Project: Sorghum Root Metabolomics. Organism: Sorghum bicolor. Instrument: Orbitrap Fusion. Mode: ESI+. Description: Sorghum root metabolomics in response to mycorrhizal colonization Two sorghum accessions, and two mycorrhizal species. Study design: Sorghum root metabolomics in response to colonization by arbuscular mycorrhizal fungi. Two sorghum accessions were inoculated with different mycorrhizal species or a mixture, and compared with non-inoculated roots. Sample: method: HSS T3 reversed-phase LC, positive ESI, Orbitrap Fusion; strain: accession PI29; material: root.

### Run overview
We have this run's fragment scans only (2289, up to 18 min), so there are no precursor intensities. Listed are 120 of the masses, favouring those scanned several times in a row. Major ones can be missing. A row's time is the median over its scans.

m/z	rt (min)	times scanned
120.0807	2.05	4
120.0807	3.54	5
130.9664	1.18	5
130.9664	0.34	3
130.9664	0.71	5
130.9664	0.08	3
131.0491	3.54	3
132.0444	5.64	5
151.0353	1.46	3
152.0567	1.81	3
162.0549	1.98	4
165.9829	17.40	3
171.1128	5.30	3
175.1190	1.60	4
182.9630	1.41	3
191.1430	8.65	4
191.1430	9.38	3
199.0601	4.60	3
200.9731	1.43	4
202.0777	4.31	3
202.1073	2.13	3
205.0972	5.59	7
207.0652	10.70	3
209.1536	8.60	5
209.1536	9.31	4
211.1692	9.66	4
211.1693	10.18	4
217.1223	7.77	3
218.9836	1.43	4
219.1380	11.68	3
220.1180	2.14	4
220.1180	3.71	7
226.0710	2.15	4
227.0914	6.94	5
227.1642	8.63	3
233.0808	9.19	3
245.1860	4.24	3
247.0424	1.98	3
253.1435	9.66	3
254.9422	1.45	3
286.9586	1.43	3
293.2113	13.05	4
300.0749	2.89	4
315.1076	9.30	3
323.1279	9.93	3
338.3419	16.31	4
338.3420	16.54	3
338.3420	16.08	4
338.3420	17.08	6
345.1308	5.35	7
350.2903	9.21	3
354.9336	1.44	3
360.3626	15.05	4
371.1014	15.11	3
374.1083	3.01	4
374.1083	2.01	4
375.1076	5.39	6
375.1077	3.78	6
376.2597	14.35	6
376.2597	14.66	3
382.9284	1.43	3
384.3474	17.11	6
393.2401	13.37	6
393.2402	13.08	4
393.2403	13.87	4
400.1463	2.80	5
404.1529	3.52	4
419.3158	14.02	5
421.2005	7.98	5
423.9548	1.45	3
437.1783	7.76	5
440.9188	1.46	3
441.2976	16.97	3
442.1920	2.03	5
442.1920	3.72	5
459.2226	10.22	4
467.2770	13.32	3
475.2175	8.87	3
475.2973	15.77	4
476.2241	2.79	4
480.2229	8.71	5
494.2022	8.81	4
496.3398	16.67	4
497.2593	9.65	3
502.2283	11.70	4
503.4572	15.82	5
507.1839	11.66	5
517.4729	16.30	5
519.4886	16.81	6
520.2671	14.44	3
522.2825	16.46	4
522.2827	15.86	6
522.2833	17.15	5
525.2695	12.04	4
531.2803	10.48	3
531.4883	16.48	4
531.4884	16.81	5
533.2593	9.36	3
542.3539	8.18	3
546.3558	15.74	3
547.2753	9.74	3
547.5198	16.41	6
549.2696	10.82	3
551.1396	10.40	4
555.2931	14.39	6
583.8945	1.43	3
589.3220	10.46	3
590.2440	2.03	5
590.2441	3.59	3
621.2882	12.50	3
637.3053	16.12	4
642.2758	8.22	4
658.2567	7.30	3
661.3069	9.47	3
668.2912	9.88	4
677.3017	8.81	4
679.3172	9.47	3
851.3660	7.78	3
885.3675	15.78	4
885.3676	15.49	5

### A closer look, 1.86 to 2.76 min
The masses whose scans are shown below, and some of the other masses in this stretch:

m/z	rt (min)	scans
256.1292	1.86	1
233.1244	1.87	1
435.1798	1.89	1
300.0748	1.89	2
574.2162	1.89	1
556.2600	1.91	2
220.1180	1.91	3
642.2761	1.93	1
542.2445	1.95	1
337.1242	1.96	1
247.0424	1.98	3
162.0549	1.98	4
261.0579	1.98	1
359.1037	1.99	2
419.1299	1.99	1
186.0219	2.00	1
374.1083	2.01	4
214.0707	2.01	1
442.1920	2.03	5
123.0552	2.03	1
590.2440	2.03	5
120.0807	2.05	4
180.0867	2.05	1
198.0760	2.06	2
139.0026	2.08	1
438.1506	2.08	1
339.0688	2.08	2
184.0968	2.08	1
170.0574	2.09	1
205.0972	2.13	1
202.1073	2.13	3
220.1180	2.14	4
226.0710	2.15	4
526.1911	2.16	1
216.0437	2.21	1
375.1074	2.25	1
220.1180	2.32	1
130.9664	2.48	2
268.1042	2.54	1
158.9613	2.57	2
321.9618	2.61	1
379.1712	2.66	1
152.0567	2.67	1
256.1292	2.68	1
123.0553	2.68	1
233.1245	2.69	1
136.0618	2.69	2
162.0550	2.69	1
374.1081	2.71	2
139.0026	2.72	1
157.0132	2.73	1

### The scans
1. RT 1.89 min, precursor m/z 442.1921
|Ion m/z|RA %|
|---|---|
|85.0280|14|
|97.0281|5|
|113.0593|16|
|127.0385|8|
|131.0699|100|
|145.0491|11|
Ion C17H32NO12+, likely [M+NH4]+ of C17H28O12; structure open.
Peak assignments:
- 85.0280 = C4H5O2+
- 97.0281 = C5H5O2+
- 113.0593 = C6H9O2+
- 127.0385 = C6H7O3+
- 131.0699 = C6H11O3+
- 145.0491 = C6H9O4+

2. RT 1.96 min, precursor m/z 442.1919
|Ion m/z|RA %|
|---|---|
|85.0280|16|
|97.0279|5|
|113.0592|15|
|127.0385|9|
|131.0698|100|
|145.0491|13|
Ion C17H32NO12+, likely [M+NH4]+ of C17H28O12; structure open.
Peak assignments:
- 85.0280 = C4H5O2+
- 97.0279 = C5H5O2+
- 113.0592 = C6H9O2+
- 127.0385 = C6H7O3+
- 131.0698 = C6H11O3+
- 145.0491 = C6H9O4+

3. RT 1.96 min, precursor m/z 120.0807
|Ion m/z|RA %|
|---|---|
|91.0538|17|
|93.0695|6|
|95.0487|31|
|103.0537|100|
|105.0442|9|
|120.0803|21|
Ion formula C8H10N+; adduct and structure open.
Peak assignments:
- 91.0538 = C7H7+ (loss of CH3N)
- 93.0695 = C7H9+ (loss of HCN)
- 103.0537 = C8H7+ (loss of NH3)
- 120.0803 = C8H10N+ precursor

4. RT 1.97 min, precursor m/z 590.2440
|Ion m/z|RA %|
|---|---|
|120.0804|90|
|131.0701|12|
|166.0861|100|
Ion formula C26H40NO14+; adduct and structure open. Class: Carboxylic acids and derivatives.
Peak assignments:
- 120.0804 = C8H10N+
- 131.0701 = C6H11O3+
- 166.0861 = C9H12NO2+

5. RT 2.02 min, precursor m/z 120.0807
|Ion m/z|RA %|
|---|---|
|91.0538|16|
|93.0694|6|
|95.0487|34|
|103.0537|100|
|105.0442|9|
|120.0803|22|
Ion formula C8H10N+; adduct and structure open.
Peak assignments:
- 91.0538 = C7H7+ (loss of CH3N)
- 93.0694 = C7H9+ (loss of HCN)
- 103.0537 = C8H7+ (loss of NH3)
- 120.0803 = C8H10N+ precursor

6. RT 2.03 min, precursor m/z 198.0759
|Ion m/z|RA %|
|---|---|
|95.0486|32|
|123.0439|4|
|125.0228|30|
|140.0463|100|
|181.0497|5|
Ion formula C9H12NO4+; adduct and structure open. Class: Phenols.
Peak assignments:
- 95.0486 = C6H7O+
- 123.0439 = C7H7O2+ (loss of C2H5NO2)
- 125.0228 = C6H5O3+ (loss of C3H7NO)
- 140.0463 = C7H8O3+•
- 181.0497 = C9H9O4+ (loss of NH3)

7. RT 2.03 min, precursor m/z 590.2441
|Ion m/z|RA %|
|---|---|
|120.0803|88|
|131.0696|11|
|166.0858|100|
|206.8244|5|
Ion formula C26H40NO14+; adduct and structure open. Class: Carboxylic acids and derivatives.
Peak assignments:
- 120.0803 = C8H10N+
- 131.0696 = C6H11O3+
- 166.0858 = C9H12NO2+

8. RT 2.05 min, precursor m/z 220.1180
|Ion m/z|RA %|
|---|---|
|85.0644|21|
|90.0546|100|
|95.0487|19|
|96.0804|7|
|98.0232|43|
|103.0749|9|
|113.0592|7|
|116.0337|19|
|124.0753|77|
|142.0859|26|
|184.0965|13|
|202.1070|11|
[M+H]+, C9H17NO5, CC(C)(CO)C(O)C(=O)NCCC(=O)O, pantothenic acid [level 2]. Belongs to Organic oxygen compounds / Organooxygen compounds.
Peak assignments:
- 85.0644 = C5H9O+
- 90.0546 = C3H8NO2+
- 95.0487 = C6H7O+
- 98.0232 = C4H4NO2+
- 116.0337 = C4H6NO3+ (piece *C(=O)NCCC(=O)O)
- 124.0753 = C7H10NO+
- 142.0859 = C7H12NO2+ (loss of C2H6O3)
- 184.0965 = C9H14NO3+ (loss of 2 H2O)
- 202.1070 = C9H16NO4+ (loss of H2O)

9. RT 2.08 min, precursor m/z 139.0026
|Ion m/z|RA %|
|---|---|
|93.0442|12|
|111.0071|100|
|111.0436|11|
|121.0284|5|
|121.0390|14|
Ion formula C6H3O4+; adduct and structure open.
Peak assignments:
- 111.0071 = C5H3O3+ (loss of CO)

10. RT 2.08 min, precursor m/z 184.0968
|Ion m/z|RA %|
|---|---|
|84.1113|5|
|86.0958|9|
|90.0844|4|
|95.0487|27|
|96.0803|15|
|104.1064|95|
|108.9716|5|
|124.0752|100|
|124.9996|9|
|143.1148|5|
Appears at about the same time as scan 8, and together they fit one molecule, C9H17NO5, as [M+H]+ there and [M+H-2H2O]+ here. The ion is then C9H14NO3+.
Peak assignments:
- 86.0958 = C5H12N+ (loss of C4H2O3)
- 95.0487 = C6H7O+ (loss of C3H7NO2)
- 96.0803 = C6H10N+ (loss of C3H4O3)
- 124.0752 = C7H10NO+ (loss of C2H4O2)

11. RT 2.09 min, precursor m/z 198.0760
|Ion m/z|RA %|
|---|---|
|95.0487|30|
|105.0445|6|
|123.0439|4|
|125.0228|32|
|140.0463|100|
Ion formula C9H12NO4+; adduct and structure open. Class: Phenols.
Peak assignments:
- 95.0487 = C6H7O+
- 123.0439 = C7H7O2+ (loss of C2H5NO2)
- 125.0228 = C6H5O3+ (loss of C3H7NO)
- 140.0463 = C7H8O3+•

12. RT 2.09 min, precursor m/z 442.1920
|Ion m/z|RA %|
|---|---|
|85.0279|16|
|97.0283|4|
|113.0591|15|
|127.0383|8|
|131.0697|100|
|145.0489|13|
Ion formula C17H32NO12+; adduct and structure open.
Peak assignments:
- 85.0279 = C4H5O2+
- 97.0283 = C5H5O2+
- 113.0591 = C6H9O2+
- 127.0383 = C6H7O3+
- 131.0697 = C6H11O3+
- 145.0489 = C6H9O4+

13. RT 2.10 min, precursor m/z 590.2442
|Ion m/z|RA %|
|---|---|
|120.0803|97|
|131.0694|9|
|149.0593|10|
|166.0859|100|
Ion C26H40NO14+, likely [M+H]+ of C26H39NO14; structure open. Class: Carboxylic acids and derivatives.
Peak assignments:
- 120.0803 = C8H10N+
- 131.0694 = C6H11O3+
- 149.0593 = C9H9O2+
- 166.0859 = C9H12NO2+

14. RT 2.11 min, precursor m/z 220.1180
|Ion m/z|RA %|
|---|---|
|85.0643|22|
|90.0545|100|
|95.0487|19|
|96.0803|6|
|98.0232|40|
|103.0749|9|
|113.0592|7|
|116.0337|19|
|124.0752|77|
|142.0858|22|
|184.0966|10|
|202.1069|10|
pantothenic acid, C9H17NO5, [M+H]+, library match (level 2). SMILES C(O)(C(=O)NCCC(=O)O)C(C)(C)CO. Belongs to Organic oxygen compounds / Organooxygen compounds.
Peak assignments:
- 85.0643 = C5H9O+
- 90.0545 = C3H8NO2+
- 95.0487 = C6H7O+
- 98.0232 = C4H4NO2+
- 116.0337 = C4H6NO3+ (piece *C(=O)NCCC(=O)O)
- 124.0752 = C7H10NO+
- 142.0858 = C7H12NO2+ (loss of C2H6O3)
- 184.0966 = C9H14NO3+ (loss of 2 H2O)
- 202.1069 = C9H16NO4+ (loss of H2O)

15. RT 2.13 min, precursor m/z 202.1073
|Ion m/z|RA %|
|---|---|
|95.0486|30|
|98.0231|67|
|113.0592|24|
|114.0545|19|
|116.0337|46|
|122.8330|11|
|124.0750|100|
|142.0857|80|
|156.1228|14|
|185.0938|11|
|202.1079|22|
Appears at about the same time as scan 8, and the two masses fit one molecule, C9H17NO5, as [M+H]+ there and [M+H-H2O]+ here. That would make the ion C9H16NO4+.
Peak assignments:
- 95.0486 = C6H7O+
- 98.0231 = C4H4NO2+
- 113.0592 = C6H9O2+ (loss of C3H7NO2)
- 114.0545 = C5H8NO2+ (loss of C4H8O2)
- 116.0337 = C4H6NO3+ (loss of C5H10O)
- 124.0750 = C7H10NO+ (loss of C2H6O3)
- 142.0857 = C7H12NO2+ (loss of C2H4O2)
- 202.1079 = C9H16NO4+ precursor

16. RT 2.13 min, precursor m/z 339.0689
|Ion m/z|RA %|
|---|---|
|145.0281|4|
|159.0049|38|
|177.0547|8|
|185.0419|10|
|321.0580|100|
Ion C13H16NaO9+, likely [M+Na]+ of C13H16O9; structure open.
Peak assignments:
- 145.0281 = C9H5O2+
- 159.0049 = C7H4NaO3+
- 177.0547 = C10H9O3+
- 185.0419 = C6H10NaO5+
- 321.0580 = C13H14NaO8+ (loss of H2O)

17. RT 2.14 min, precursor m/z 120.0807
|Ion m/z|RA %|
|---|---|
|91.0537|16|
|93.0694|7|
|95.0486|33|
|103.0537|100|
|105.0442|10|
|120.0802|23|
Ion formula C8H10N+; adduct and structure open.
Peak assignments:
- 91.0537 = C7H7+ (loss of CH3N)
- 93.0694 = C7H9+ (loss of HCN)
- 103.0537 = C8H7+ (loss of NH3)
- 120.0802 = C8H10N+ precursor

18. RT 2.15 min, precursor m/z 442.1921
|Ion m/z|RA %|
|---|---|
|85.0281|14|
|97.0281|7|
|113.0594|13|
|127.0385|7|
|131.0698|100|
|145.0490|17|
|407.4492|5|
Ion C17H32NO12+, likely [M+NH4]+ of C17H28O12; structure open.
Peak assignments:
- 85.0281 = C4H5O2+
- 97.0281 = C5H5O2+
- 113.0594 = C6H9O2+
- 127.0385 = C6H7O3+
- 131.0698 = C6H11O3+
- 145.0490 = C6H9O4+

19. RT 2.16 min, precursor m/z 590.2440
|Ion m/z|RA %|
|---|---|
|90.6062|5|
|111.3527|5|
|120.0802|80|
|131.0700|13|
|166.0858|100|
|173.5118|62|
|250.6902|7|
Ion formula C26H40NO14+; adduct and structure open. Class: Carboxylic acids and derivatives.
Peak assignments:
- 120.0802 = C8H10N+
- 131.0700 = C6H11O3+
- 166.0858 = C9H12NO2+

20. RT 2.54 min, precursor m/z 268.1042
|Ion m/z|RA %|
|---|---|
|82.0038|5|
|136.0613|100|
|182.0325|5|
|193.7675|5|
Ion formula C10H14N5O4+; adduct and structure open.
Peak assignments:
- 136.0613 = C5H6N5+
Candidates for C10H13N5O4 [M+H]+, with the chance of each:
- 2-(hydroxymethyl)-5-(2-imino-1H-purin-9-yl)oxolane-3,4-diol, N=c1nc2c(c[nH]1)ncn2C1OC(CO)C(O)C1O: 0.14
- Adenosine, Nc1ncnc2c1ncn2C1OC(CO)C(O)C1O: 0.07
- 2-(6-aminopurin-9-yl)oxane-3,4,5-triol, Nc1ncnc2c1ncn2C1OCC(O)C(O)C1O: 0.04
- not listed: 0.75

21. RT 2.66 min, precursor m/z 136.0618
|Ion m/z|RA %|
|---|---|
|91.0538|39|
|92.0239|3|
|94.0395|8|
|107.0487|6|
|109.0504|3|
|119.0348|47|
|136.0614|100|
Ion formula C5H6N5+; adduct and structure open. Class: Imidazopyrimidines.
Peak assignments:
- 92.0239 = C4H2N3+ (loss of CH4N2)
- 94.0395 = C4H4N3+ (loss of CH2N2)
- 109.0504 = C4H5N4+ (loss of HCN)
- 119.0348 = C5H3N4+ (loss of NH3)
- 136.0614 = C5H6N5+ precursor

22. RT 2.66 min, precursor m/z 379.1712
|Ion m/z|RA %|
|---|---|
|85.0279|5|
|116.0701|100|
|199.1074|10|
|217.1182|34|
Ion C15H27N2O9+, likely [M+H]+ of C15H26N2O9; structure open.
Peak assignments:
- 85.0279 = C4H5O2+
- 116.0701 = C5H10NO2+
- 199.1074 = C9H15N2O3+
- 217.1182 = C9H17N2O4+

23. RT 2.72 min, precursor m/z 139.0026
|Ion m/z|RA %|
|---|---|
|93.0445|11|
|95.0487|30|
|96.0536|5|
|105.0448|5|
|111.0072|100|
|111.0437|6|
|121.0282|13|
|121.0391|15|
Ion formula C6H3O4+; adduct and structure open.
Peak assignments:
- 111.0072 = C5H3O3+ (loss of CO)

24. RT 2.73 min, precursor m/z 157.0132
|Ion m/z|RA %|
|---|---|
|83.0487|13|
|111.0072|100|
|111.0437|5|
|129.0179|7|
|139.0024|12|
Ion formula C6H5O5+; adduct and structure open.
Peak assignments:
- 111.0072 = C5H3O3+ (loss of CH2O2)
- 129.0179 = C5H5O4+ (loss of CO)

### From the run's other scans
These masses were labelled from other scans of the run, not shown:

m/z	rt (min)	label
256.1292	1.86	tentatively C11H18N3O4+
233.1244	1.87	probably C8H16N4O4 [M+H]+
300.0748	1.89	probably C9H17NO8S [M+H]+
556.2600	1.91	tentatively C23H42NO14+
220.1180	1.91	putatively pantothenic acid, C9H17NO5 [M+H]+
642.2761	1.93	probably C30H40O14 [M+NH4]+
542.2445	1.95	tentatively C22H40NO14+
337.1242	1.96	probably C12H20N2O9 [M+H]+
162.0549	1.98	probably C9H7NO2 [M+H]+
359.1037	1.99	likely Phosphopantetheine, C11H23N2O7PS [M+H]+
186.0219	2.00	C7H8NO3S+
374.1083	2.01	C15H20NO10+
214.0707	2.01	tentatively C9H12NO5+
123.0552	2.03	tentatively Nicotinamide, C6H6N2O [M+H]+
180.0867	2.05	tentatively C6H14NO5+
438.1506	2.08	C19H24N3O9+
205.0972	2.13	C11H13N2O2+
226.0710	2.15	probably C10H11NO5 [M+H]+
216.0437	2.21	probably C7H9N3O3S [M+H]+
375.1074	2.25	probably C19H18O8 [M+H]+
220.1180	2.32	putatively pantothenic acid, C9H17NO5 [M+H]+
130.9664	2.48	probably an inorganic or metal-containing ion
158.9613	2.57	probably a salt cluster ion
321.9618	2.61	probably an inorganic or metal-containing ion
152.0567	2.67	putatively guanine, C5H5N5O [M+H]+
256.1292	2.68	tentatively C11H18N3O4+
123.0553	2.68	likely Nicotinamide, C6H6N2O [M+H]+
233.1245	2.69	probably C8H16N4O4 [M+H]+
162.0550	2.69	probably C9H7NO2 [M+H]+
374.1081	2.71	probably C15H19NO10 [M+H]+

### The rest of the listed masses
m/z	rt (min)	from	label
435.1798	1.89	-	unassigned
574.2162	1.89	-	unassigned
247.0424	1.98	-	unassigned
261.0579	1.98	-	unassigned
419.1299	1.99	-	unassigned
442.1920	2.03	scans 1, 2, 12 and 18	probably C17H28O12 [M+NH4]+
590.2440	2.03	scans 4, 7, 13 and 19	probably C26H39NO14 [M+H]+
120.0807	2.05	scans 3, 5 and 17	C8H10N+
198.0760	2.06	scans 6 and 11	C9H12NO4+
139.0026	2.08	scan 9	C6H3O4+
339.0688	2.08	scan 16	probably C13H16O9 [M+Na]+
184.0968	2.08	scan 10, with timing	probably [M+H-2H2O]+ of the molecule that gives 220.1180 (putatively pantothenic acid)
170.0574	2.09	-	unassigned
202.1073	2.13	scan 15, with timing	probably [M+H-H2O]+ of the molecule that gives 220.1180 (putatively pantothenic acid)
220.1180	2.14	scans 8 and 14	putatively pantothenic acid, C9H17NO5 [M+H]+
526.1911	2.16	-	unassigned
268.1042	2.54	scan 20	C10H14N5O4+
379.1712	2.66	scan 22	probably C15H26N2O9 [M+H]+
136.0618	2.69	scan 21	C5H6N5+
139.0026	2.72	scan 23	C6H3O4+
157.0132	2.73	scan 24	C6H5O5+

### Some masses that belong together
- At 2.14 min, 3 masses probably come from one molecule, putatively pantothenic acid (C9H17NO5): 220.1180 [M+H]+, 202.1073 [M+H-H2O]+ and 184.0968 [M+H-2H2O]+.